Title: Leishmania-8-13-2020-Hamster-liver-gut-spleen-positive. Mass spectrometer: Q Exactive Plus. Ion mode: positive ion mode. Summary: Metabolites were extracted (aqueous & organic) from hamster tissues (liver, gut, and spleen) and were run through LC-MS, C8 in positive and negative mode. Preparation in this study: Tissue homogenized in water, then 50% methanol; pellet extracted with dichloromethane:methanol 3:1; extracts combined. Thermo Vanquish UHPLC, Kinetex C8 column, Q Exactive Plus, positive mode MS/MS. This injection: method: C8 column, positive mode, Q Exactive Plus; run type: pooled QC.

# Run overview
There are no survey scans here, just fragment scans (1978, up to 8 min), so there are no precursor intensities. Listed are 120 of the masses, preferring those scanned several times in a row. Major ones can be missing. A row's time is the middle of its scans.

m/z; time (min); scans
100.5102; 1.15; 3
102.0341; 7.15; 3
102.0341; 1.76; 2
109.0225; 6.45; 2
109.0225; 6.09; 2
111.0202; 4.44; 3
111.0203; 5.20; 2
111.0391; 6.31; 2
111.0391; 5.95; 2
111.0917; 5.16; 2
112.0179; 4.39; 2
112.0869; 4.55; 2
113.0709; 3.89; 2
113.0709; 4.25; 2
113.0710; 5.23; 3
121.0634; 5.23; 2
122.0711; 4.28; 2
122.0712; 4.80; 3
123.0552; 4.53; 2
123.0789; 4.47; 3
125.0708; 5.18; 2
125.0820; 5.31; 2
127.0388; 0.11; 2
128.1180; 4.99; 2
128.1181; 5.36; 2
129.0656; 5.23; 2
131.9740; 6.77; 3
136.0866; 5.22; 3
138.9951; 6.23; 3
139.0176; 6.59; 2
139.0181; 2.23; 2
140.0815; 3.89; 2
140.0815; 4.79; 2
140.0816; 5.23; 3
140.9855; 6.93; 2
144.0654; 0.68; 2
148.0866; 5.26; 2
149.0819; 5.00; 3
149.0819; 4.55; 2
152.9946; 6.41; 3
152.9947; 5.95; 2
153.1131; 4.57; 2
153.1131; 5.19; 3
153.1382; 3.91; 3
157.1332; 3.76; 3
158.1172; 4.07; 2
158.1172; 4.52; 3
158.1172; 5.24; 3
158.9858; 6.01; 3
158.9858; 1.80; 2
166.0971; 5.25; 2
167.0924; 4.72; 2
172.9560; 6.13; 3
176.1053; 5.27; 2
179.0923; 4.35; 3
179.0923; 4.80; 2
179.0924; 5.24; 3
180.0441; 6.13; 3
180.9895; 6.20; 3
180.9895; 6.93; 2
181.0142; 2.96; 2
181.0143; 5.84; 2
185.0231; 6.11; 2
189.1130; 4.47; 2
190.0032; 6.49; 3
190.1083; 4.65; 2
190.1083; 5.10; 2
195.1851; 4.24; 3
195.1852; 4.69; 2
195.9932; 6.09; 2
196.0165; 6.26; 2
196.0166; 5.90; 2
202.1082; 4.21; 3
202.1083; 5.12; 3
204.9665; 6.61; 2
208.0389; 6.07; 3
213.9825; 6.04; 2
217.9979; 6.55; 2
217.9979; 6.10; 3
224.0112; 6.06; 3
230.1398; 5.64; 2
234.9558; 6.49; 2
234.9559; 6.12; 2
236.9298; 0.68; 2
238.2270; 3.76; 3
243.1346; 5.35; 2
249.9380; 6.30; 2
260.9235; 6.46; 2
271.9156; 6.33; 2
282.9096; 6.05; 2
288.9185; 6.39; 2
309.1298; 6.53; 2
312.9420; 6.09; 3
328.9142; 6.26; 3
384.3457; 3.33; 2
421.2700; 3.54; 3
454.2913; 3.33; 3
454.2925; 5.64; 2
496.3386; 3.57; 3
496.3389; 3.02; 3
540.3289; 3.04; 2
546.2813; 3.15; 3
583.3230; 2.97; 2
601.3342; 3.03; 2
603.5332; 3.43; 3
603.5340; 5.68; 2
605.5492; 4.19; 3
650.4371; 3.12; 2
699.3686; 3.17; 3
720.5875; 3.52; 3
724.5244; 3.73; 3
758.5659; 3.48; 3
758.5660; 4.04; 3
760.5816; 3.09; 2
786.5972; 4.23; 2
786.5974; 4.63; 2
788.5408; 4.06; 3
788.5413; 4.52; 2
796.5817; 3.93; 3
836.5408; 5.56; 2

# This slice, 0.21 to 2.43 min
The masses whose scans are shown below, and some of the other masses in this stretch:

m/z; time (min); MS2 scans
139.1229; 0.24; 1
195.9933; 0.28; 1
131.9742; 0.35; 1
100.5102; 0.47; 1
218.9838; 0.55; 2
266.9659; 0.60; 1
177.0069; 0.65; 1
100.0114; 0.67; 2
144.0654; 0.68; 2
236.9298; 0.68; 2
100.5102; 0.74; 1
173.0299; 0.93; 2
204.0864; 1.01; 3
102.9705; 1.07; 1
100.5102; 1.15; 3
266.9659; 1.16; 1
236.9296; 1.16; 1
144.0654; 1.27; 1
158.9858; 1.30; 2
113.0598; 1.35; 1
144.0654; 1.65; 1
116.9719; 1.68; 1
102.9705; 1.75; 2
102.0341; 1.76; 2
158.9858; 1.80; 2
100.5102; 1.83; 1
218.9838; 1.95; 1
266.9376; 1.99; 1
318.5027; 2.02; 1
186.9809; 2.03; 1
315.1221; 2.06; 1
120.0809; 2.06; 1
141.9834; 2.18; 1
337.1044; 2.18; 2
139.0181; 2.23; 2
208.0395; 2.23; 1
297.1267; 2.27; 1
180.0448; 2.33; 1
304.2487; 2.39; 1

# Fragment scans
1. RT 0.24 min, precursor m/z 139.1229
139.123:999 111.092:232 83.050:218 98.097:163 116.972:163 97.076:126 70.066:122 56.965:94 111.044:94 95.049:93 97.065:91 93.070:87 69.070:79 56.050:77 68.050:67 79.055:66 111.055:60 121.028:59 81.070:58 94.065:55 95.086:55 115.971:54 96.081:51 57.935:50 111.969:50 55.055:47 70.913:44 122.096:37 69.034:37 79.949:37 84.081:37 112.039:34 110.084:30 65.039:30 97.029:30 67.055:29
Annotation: Ion formula probably C8H15N2+. Estimated probability 0.77.

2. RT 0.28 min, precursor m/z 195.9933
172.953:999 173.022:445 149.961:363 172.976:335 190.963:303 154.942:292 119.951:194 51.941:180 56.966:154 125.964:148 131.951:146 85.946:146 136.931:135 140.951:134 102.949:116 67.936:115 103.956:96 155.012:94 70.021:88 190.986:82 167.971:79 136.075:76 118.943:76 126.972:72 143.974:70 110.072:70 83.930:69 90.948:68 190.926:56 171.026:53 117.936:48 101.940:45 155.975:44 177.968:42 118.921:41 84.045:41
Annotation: Likely inorganic or metal-containing ion. Estimated probability 0.65.

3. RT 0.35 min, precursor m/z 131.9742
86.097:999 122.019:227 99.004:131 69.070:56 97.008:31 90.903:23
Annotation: Not annotated.

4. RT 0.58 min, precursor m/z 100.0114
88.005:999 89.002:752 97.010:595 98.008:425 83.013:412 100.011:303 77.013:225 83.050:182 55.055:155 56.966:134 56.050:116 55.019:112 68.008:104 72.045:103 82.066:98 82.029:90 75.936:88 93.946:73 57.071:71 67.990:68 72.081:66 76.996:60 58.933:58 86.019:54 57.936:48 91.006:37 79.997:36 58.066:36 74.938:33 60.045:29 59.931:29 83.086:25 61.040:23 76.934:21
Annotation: Not annotated.

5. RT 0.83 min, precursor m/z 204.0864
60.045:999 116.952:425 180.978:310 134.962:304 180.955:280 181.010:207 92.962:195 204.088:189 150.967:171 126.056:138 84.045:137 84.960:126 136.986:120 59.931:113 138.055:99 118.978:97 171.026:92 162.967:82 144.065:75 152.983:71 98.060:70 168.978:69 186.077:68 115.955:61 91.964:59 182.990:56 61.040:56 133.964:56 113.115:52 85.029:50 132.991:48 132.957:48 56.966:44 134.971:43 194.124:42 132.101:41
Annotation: Composition C8H14NO5+; not identified further. This scan alone may not settle the call. Some main peaks are unassigned, so the spectrum may be mixed.

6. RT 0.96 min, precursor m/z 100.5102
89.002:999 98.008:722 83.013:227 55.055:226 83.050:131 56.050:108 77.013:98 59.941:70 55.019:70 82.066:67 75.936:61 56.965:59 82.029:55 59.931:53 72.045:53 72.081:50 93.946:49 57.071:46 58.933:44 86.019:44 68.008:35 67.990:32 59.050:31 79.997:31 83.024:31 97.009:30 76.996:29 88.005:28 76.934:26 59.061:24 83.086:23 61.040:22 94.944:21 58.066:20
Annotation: No confident match or formula.

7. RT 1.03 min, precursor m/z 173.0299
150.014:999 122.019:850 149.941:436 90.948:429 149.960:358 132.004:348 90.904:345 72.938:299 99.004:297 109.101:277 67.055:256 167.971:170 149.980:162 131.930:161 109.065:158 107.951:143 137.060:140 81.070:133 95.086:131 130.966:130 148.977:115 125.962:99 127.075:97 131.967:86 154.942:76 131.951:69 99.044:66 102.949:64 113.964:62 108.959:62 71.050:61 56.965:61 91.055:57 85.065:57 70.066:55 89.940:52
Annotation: Likely inorganic or metal-containing ion. Estimated probability 0.80.

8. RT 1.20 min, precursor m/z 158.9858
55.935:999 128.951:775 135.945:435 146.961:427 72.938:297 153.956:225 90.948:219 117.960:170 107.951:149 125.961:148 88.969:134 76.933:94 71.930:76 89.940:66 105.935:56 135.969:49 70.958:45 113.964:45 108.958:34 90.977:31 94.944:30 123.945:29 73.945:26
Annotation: Likely inorganic or metal-containing ion. Estimated probability 0.80.

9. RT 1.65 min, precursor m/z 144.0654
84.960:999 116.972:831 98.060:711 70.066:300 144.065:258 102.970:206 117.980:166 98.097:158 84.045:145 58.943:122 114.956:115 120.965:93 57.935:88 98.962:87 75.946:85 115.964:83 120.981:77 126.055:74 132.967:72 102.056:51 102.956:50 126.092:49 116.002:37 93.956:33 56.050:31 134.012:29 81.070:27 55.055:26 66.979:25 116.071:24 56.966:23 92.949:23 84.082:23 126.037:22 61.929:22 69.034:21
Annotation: Ion formula probably C6H10NO3+. Another ion of the same compound would help confirm this. Some main peaks are unassigned, so the spectrum may be mixed.

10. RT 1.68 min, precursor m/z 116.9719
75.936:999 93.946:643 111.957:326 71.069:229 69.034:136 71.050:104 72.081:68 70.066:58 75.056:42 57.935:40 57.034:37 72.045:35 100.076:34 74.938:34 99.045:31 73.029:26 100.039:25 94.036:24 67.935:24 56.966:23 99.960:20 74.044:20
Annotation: Likely inorganic or metal-containing ion. Estimated probability 0.80.

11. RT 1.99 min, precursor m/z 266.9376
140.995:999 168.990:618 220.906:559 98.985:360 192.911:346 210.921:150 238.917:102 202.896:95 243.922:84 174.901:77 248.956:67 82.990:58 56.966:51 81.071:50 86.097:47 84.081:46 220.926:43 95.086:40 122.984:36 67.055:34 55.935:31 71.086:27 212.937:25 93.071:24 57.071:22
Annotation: Likely inorganic or metal-containing ion. Estimated probability 0.80.

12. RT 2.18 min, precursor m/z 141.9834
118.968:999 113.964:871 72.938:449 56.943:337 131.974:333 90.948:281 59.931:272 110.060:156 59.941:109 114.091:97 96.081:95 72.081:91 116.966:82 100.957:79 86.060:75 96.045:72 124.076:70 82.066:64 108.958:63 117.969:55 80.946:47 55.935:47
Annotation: Likely inorganic or metal-containing ion. Estimated probability 0.80.

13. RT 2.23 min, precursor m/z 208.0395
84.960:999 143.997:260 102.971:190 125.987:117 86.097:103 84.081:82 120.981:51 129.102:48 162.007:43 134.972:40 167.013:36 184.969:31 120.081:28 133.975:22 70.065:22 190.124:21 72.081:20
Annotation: Ion formula probably C13H6NO2+. May be an in-source fragment. Some main peaks are unassigned, so the spectrum may be mixed.

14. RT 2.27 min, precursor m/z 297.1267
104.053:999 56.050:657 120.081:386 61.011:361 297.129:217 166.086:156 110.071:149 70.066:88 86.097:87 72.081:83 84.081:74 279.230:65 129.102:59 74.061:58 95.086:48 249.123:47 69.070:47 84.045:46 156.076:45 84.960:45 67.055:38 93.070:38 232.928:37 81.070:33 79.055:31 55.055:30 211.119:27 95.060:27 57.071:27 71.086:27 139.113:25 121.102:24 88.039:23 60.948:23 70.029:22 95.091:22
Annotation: Tentative: H-Met-Phe-OH (C14H20N2O3S, [M+H]+), CSCCC(N)C(=O)NC(Cc1ccccc1)C(=O)O, or a close isomer.

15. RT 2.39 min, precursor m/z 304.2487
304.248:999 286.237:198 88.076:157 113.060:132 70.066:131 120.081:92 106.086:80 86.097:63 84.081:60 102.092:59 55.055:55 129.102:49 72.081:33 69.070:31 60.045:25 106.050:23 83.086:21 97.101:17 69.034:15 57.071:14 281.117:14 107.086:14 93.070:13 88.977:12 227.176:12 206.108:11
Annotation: Composition C16H34NO4+; not identified further. Estimated probability 0.98.

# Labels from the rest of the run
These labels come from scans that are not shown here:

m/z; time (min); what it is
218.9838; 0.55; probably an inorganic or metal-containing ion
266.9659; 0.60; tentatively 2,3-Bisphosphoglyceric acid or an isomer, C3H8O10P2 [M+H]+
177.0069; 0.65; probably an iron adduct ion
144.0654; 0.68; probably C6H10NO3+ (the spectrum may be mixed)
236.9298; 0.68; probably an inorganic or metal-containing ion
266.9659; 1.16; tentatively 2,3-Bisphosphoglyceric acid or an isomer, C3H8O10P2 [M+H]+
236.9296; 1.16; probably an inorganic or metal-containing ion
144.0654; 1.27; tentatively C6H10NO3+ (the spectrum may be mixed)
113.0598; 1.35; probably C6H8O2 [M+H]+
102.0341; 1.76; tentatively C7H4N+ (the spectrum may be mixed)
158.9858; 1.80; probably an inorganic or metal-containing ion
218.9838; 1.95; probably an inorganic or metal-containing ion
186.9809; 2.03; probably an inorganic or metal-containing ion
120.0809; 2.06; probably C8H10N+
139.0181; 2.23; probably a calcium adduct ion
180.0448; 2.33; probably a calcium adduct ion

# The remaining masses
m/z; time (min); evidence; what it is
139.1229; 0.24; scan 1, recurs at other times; tentatively C8H15N2+ (perhaps background, or a peak's tail)
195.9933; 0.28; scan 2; probably an inorganic or metal-containing ion
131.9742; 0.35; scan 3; no label
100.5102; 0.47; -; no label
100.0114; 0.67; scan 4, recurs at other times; no label (perhaps background, or a peak's tail)
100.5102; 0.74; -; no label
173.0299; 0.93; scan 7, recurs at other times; probably an inorganic or metal-containing ion (perhaps background, or a peak's tail)
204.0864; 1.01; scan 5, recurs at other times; probably C8H14NO5+ (the spectrum may be mixed) (perhaps background, or a peak's tail)
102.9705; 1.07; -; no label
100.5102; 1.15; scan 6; no label
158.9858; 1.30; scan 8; probably an inorganic or metal-containing ion
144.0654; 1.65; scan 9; tentatively C6H10NO3+ (the spectrum may be mixed)
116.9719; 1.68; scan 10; probably an inorganic or metal-containing ion
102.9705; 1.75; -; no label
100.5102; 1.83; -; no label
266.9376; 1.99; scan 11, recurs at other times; probably an inorganic or metal-containing ion (perhaps background, or a peak's tail)
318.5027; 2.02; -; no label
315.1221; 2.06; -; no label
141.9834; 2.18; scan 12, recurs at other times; probably an inorganic or metal-containing ion (perhaps background, or a peak's tail)
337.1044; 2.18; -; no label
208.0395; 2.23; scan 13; tentatively C13H6NO2+ (the spectrum may be mixed)
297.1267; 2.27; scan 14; tentatively H-Met-Phe-OH or an isomer, C14H20N2O3S [M+H]+
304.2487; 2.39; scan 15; C16H34NO4+